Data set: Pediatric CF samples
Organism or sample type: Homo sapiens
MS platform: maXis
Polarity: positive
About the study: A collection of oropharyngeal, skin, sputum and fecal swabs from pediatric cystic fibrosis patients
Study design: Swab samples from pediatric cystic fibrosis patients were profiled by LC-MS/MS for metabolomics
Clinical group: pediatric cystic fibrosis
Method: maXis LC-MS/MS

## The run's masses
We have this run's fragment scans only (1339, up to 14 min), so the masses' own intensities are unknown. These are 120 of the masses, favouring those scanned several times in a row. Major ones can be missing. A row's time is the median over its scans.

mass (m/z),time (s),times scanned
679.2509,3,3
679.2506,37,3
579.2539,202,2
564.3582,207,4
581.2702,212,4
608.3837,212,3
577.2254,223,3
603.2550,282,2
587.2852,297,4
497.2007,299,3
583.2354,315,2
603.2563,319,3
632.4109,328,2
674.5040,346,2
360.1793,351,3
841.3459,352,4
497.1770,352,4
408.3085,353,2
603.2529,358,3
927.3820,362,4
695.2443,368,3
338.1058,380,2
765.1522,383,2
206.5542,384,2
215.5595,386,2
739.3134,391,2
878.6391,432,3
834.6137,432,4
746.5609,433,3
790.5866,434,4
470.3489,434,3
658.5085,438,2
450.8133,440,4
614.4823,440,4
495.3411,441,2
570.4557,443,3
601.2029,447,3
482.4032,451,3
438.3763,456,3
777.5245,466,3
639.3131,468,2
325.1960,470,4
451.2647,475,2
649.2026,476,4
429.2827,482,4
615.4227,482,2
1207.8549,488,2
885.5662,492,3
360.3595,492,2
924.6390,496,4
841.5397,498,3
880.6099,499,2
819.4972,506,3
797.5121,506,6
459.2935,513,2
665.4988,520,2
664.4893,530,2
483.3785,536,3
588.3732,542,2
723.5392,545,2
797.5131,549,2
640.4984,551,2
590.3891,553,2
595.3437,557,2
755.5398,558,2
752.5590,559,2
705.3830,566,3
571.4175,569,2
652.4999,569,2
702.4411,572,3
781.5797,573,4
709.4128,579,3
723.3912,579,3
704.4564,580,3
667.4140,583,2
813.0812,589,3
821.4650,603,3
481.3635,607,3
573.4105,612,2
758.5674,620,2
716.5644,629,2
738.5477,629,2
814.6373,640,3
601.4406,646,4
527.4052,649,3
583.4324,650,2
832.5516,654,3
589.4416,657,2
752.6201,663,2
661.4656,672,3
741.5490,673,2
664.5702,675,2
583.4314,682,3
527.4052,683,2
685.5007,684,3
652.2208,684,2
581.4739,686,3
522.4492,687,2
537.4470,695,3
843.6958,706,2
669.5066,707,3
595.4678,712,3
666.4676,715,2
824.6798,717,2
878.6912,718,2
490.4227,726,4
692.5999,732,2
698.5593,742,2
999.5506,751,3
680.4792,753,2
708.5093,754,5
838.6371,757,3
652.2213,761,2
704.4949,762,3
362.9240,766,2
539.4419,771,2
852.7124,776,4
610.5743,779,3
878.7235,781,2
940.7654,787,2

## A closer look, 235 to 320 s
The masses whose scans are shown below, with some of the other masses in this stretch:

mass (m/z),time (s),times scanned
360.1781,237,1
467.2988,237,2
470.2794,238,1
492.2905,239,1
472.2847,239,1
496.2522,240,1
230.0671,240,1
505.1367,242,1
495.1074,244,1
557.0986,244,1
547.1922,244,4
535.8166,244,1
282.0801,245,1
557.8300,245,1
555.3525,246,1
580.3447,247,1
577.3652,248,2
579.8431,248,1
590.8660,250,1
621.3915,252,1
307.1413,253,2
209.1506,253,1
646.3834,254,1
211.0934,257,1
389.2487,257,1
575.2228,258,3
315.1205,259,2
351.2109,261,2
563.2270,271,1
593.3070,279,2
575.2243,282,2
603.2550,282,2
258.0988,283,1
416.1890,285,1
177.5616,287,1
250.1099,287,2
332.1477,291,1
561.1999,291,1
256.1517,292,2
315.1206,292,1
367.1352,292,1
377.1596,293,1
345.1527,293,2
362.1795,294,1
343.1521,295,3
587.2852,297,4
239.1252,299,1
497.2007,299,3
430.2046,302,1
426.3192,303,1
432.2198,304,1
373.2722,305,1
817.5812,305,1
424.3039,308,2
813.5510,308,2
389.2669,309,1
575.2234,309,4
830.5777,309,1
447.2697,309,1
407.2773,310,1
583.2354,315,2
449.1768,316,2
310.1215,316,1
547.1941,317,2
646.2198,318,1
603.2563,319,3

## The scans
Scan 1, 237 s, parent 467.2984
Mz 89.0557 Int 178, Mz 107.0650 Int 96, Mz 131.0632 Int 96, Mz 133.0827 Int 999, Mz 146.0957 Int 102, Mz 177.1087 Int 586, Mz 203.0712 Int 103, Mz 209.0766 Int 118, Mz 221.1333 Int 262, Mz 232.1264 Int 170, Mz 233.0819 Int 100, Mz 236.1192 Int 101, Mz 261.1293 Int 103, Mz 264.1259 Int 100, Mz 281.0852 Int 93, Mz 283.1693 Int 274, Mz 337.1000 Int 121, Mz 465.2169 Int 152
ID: Best ion formula, uncertain: C26H43O7+. A better scan would help confirm this. Much of the strong signal is not assigned to this ion.

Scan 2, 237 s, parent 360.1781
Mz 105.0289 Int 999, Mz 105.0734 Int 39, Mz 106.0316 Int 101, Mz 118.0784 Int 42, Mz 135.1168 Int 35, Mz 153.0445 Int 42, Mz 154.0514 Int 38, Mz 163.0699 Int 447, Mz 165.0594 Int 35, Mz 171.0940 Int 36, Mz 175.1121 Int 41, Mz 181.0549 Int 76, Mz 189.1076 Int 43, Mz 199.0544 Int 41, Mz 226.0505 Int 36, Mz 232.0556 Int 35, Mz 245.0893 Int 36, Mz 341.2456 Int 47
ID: Composition C20H26NO5+; not identified further. A better scan would help confirm this. Much of the strong signal is not assigned to this ion.

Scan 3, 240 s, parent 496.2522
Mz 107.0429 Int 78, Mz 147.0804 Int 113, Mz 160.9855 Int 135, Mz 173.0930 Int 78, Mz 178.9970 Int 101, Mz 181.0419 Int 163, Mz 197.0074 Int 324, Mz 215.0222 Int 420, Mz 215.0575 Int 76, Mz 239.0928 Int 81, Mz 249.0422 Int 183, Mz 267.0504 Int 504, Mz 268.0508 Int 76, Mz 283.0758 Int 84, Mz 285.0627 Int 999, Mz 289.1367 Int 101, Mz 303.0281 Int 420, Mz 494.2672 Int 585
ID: Composition C25H38NO9+; not identified further. A better scan would help confirm this.

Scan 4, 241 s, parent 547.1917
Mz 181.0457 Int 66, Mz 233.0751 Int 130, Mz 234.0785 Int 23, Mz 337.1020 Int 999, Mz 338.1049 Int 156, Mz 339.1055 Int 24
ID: Candidate ion formulas, none certain: C23H35N2O11S+ 0.09. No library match.

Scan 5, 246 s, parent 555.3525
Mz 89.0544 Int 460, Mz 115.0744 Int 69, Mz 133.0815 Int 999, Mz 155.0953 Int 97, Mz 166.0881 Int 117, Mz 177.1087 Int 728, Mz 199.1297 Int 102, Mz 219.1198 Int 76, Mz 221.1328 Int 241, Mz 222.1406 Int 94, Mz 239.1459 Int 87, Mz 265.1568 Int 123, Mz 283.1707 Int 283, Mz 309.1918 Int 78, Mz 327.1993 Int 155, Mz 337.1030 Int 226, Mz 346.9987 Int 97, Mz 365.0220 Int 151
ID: Best ion formula, uncertain: C30H51O9+. A better scan would help confirm this. Much of the strong signal is not assigned to this ion.

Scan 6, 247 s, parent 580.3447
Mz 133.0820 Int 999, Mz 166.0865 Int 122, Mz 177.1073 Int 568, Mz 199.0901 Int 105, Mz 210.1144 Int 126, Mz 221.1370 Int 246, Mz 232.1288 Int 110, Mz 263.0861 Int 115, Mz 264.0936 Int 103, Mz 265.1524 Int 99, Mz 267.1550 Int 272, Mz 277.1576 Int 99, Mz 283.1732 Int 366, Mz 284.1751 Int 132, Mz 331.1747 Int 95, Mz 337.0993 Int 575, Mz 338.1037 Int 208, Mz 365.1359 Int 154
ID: Low-mass fragments fit 166.0865 C9H12NO2+. No confident formula. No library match.

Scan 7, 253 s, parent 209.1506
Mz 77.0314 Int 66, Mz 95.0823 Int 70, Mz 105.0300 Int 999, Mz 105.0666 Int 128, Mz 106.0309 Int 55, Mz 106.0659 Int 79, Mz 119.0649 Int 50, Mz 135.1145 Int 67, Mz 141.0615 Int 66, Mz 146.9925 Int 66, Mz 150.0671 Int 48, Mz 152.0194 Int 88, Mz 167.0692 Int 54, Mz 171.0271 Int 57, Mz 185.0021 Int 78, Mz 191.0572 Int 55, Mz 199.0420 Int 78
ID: Best ion formula, uncertain: C11H22NaO2+. Estimated probability 0.60.
Ranked candidates for C11H22O2 [M+Na]+:
- Isopentyl hexanoate, CCCCCC(=O)OCCC(C)C: 19%
- Methyl decanoate, CCCCCCCCCC(=O)OC: 7%
- Butyl heptanoate, CCCCCCC(=O)OCCCC: 6%
- Heptyl butyrate, CCCCCCCOC(=O)CCC: 5%
- Pentyl hexanoate, CCCCCOC(=O)CCCCC: 5%
- not listed: 58%

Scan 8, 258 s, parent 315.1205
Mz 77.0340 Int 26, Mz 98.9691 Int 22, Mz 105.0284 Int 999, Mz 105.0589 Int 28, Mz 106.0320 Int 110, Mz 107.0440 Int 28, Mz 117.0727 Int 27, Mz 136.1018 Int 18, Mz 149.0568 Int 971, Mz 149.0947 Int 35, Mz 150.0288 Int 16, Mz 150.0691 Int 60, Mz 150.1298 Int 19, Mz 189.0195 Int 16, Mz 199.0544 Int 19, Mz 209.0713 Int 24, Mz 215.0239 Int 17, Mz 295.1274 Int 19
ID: Composition C18H19O5+; not identified further. A better scan would help confirm this. Much of the strong signal is not assigned to this ion.

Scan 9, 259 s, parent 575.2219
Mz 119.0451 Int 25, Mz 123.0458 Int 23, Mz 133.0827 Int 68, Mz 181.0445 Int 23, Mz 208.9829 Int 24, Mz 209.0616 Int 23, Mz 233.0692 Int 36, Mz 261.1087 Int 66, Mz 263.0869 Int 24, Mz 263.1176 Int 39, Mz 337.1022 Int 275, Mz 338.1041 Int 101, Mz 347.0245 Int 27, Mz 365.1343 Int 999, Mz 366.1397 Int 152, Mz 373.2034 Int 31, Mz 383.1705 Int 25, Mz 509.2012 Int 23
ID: Ion C31H36NaO9+, likely [M+Na]+ of C31H36O9; structure open. Estimated probability 0.73.
Peak formulas, by exact mass:
- 261.1087 = C13H18NaO4+
- 337.1022 = C18H18NaO5+
- 365.1343 = C20H22NaO5+

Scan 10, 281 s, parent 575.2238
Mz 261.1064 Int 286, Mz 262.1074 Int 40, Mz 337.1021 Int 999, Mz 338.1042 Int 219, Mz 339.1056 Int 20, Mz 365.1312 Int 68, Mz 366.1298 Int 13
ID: Best ion formula, uncertain: C31H36NaO9+. Estimated probability 0.60.
Peak formulas, by exact mass:
- 337.1021 = C18H18NaO5+

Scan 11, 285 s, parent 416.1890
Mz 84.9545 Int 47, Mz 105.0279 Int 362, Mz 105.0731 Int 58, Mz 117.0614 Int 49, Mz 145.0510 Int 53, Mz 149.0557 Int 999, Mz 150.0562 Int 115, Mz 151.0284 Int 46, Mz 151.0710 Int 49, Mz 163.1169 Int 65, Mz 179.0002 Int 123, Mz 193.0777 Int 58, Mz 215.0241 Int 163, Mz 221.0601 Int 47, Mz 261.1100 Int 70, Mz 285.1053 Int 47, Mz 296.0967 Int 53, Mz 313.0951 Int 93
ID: Best ion formula, uncertain: C19H30NO9+. A better scan would help confirm this. Much of the strong signal is not assigned to this ion.

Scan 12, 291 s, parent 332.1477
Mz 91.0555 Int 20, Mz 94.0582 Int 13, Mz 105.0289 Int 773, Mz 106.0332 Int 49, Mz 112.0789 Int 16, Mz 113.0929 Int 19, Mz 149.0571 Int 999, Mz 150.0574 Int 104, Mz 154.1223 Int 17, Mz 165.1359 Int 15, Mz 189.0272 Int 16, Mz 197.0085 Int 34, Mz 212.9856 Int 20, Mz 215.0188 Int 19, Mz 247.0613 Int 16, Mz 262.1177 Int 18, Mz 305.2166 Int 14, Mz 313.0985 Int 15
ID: Composition C18H22NO5+; not identified further. A better scan would help confirm this. Much of the strong signal is not assigned to this ion.

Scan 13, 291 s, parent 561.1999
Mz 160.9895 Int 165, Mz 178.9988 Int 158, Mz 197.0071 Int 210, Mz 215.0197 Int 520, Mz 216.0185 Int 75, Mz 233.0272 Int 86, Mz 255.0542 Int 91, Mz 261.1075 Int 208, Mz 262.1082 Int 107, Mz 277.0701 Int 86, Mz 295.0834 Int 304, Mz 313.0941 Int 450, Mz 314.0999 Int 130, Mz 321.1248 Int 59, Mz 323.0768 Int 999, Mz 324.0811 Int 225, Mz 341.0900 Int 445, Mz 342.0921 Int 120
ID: Ion C29H29F4N2O5+, likely [M+H]+ of C29H28F4N2O5; structure open. A better scan would help confirm this. Estimated probability 0.74.
Ranked candidates for C29H28F4N2O5 [M+H]+:
- COCCCOC(=O)Cc1ccc(C)cc1OCc1cc(-c2ccnc(CN)c2F)c2occ(C(F)(F)F)c2c1: 21%
- not listed: 79%
Peak formulas, by exact mass:
- 262.1082 = C11H17FNO5+

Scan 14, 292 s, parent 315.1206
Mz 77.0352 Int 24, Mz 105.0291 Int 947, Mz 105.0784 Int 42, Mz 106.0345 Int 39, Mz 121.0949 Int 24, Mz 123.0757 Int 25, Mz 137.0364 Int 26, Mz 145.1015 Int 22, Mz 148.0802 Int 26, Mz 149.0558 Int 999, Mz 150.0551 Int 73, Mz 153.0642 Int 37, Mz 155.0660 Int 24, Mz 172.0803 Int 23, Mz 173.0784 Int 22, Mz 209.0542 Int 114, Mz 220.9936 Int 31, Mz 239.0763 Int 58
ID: Composition C18H19O5+; not identified further. A better scan would help confirm this. Much of the strong signal is not assigned to this ion.

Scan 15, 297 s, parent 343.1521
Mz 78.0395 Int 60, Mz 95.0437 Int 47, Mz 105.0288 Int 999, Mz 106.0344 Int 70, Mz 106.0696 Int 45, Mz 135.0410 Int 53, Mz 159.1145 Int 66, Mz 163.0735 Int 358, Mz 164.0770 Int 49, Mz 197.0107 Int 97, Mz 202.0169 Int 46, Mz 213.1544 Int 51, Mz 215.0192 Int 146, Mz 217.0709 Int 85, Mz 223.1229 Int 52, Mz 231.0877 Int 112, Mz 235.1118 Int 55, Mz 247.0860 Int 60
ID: Composition C20H23O5+; not identified further. Much of the strong signal is not assigned to this ion.

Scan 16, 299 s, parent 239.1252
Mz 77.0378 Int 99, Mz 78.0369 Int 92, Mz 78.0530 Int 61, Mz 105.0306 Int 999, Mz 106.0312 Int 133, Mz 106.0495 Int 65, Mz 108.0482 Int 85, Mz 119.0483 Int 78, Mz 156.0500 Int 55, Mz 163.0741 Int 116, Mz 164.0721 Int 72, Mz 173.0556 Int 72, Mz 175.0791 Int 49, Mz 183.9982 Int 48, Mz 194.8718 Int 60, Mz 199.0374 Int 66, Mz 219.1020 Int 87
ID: Low-mass fragments fit 106.0495 C3H8NO3+, 77.0378 C6H5+. No confident formula. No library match.

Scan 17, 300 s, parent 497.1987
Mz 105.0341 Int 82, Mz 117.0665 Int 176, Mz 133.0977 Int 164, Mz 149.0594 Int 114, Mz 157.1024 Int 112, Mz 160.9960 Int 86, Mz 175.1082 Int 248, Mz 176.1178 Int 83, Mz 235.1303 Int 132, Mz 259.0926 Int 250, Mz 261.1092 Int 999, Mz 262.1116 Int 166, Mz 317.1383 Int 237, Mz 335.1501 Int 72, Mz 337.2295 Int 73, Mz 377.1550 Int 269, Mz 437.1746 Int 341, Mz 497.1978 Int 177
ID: Reads as metal adduct ion. Estimated probability 0.51.

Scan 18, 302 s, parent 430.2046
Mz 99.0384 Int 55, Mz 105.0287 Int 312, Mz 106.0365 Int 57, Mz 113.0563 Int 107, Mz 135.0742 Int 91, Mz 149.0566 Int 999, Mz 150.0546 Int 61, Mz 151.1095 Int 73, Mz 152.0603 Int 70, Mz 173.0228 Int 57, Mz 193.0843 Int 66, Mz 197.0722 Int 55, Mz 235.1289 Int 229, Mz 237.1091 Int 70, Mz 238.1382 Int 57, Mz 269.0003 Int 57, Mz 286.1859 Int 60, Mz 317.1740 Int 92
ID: Best ion formula, uncertain: C20H32NO9+. A better scan would help confirm this. Much of the strong signal is not assigned to this ion.

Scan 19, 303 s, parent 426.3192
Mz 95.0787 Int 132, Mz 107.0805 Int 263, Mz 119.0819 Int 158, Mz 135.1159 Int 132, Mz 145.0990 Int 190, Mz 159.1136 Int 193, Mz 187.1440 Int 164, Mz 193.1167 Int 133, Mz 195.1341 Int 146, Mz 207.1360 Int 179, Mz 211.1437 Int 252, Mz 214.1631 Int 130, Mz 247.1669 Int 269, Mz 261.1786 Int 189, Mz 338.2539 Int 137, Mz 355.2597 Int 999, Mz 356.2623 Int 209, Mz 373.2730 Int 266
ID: Composition C24H44NO5+; not identified further. Much of the strong signal is not assigned to this ion.

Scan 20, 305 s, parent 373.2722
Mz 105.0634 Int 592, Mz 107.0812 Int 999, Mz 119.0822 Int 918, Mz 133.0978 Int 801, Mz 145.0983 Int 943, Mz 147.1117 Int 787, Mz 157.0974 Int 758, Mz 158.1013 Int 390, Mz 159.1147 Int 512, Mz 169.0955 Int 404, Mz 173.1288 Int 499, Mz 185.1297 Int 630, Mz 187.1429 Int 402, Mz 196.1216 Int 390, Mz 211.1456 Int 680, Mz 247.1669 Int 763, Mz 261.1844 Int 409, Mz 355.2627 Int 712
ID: Composition C24H37O3+; not identified further. Much of the strong signal is not assigned to this ion.

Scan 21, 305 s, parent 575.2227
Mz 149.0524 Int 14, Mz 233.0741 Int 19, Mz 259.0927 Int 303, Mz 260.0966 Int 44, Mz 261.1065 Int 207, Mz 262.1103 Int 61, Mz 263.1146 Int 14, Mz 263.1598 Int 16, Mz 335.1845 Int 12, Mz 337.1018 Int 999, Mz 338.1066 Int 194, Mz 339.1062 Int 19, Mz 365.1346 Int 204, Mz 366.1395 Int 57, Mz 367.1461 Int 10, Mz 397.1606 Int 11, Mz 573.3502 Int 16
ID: Best ion formula, uncertain: C31H36NaO9+.

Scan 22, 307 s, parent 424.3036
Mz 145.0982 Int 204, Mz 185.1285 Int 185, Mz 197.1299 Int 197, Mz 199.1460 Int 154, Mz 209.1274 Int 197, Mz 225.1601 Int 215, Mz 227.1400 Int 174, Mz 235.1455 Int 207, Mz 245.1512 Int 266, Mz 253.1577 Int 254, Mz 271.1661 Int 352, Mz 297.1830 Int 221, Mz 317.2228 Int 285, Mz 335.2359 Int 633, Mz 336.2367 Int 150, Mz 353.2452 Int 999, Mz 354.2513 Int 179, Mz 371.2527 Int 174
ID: No confident formula. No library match.

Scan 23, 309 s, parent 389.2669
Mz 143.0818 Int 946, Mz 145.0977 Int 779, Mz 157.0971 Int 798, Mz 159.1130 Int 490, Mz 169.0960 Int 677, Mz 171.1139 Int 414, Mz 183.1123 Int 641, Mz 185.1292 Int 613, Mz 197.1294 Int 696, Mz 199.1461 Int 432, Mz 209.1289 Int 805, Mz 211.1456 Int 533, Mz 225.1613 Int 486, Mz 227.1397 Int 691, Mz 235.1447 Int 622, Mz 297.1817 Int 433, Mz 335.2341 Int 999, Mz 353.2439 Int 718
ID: Composition C24H37O4+; not identified further. A better scan would help confirm this. Much of the strong signal is not assigned to this ion.

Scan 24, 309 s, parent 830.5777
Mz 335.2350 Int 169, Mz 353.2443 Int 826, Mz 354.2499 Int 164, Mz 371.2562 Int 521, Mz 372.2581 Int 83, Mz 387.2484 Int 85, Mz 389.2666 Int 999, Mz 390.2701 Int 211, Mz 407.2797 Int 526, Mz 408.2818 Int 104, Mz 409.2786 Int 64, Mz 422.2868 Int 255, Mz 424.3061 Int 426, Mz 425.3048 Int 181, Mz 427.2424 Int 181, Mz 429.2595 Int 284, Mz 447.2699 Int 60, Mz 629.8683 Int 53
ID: Best ion formula, uncertain: C48H80NO10+. This ion alone may not settle the call. Estimated probability 0.79.
Peak formulas, by exact mass:
- 335.2350 = C24H31O+
- 371.2562 = C24H35O3+
- 389.2666 = C24H37O4+
- 407.2797 = C24H39O5+
- 409.2786 = C20H41O8+
- 424.3061 = C24H42NO5+
- 425.3048 = C28H41O3+
- 427.2424 = C33H31+

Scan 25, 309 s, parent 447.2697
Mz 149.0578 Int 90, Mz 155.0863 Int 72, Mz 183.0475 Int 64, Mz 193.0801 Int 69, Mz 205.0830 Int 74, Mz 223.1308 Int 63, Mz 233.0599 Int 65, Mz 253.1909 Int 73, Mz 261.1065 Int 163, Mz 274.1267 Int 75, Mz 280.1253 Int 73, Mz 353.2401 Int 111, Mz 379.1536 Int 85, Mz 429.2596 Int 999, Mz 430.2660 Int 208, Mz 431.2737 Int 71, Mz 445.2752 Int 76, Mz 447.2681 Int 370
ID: Ion C24H40NaO6+, likely [M+Na]+ of C24H40O6; structure open. Estimated probability 0.71.
Peak formulas, by exact mass:
- 149.0578 = C7H10NaO2+
- 205.0830 = C10H14NaO3+
- 223.1308 = C11H20NaO3+
- 429.2596 = C24H38NaO5+ (H2O lost)
- 430.2660 = C24H39NaO5+•
- 447.2681 = C24H40NaO6+ (precursor)

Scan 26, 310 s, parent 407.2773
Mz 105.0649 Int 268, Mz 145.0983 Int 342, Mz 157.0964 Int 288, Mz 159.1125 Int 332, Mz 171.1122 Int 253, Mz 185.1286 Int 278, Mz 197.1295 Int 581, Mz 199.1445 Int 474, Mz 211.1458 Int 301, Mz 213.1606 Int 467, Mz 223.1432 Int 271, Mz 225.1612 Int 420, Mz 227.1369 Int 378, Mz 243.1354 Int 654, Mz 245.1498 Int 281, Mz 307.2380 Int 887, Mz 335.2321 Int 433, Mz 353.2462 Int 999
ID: Composition C24H39O5+; not identified further. A better scan would help confirm this. Much of the strong signal is not assigned to this ion.

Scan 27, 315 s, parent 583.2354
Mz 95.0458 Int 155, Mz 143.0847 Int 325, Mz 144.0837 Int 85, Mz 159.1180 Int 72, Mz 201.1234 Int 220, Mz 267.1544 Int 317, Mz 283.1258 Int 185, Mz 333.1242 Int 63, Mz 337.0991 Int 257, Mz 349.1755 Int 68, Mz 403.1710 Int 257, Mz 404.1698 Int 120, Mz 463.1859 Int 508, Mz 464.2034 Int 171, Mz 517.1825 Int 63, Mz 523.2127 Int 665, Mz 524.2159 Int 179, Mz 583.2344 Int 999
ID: Composition C26H40NaO13+; not identified further. A better scan would help confirm this. Estimated probability 0.91.
Peak formulas, by exact mass:
- 95.0458 = C4H8NaO+
- 143.0847 = C11H11+
- 201.1234 = C12H18NaO+
- 403.1710 = C20H28NaO7+
- 464.2034 = C24H32O9+•
- 523.2127 = C24H36NaO11+ (C2H4O2 lost)
- 583.2344 = C26H40NaO13+ (precursor)

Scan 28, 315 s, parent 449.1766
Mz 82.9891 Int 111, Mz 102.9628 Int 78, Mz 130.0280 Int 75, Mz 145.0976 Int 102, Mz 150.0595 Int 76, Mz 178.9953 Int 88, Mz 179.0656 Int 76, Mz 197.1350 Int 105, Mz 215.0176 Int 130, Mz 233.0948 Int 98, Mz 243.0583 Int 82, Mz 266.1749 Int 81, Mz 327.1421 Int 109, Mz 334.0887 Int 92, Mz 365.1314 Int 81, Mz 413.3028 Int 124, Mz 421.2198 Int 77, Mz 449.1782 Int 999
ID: Best ion formula, uncertain: C21H30NaO9+. A better scan would help confirm this.

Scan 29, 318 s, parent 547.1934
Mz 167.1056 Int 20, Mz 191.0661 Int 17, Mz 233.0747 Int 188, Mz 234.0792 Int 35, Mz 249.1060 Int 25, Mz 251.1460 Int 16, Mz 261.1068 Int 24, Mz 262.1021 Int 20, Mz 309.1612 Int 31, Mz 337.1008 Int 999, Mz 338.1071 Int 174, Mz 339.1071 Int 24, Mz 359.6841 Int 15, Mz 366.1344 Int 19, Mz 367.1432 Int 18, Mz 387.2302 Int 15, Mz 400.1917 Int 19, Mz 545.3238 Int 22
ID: Candidate ion formulas, none certain: C23H35N2O11S+ 0.20. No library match.

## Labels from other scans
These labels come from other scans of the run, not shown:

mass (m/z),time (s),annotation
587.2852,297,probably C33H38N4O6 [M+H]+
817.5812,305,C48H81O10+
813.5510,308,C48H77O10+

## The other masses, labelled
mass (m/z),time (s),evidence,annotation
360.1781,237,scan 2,probably C20H26NO5+ (the spectrum may be mixed)
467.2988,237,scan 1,tentatively C26H43O7+ (the spectrum may be mixed)
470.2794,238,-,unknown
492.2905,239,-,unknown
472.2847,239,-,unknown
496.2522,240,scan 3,probably C25H38NO9+
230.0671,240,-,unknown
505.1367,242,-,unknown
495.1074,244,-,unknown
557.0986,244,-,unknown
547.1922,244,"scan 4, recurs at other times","unknown (perhaps background, or a peak's tail)"
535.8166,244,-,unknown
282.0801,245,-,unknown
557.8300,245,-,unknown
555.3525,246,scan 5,tentatively C30H51O9+ (the spectrum may be mixed)
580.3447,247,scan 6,unknown
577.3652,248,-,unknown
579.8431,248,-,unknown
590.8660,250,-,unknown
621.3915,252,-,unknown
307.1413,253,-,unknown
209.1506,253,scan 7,tentatively C11H22NaO2+
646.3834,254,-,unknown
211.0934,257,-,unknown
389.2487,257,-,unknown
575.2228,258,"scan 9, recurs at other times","probably C31H36O9 [M+Na]+ (perhaps background, or a peak's tail)"
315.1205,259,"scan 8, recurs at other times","probably C18H19O5+ (the spectrum may be mixed) (perhaps background, or a peak's tail)"
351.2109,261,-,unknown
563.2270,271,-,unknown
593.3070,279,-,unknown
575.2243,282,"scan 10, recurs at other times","tentatively C31H36NaO9+ (perhaps background, or a peak's tail)"
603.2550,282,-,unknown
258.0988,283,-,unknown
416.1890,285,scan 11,tentatively C19H30NO9+ (the spectrum may be mixed)
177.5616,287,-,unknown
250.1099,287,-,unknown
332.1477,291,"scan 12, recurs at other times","probably C18H22NO5+ (the spectrum may be mixed) (perhaps background, or a peak's tail)"
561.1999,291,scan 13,probably C29H28F4N2O5 [M+H]+
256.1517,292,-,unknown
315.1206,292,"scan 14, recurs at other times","probably C18H19O5+ (the spectrum may be mixed) (perhaps background, or a peak's tail)"
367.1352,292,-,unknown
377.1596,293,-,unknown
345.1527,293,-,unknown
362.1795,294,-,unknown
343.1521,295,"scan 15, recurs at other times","probably C20H23O5+ (the spectrum may be mixed) (perhaps background, or a peak's tail)"
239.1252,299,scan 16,unknown
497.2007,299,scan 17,probably a metal adduct ion
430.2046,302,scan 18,tentatively C20H32NO9+ (the spectrum may be mixed)
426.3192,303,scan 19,probably C24H44NO5+ (the spectrum may be mixed)
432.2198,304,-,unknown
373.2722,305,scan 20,probably C24H37O3+ (the spectrum may be mixed)
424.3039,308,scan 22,unknown
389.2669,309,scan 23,probably C24H37O4+ (the spectrum may be mixed)
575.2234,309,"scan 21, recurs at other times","tentatively C31H36NaO9+ (perhaps background, or a peak's tail)"
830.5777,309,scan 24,tentatively C48H80NO10+
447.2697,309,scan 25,probably C24H40O6 [M+Na]+
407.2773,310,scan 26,probably C24H39O5+ (the spectrum may be mixed)
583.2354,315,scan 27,probably C26H40NaO13+
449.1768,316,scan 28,tentatively C21H30NaO9+
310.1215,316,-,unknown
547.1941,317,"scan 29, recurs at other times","unknown (perhaps background, or a peak's tail)"
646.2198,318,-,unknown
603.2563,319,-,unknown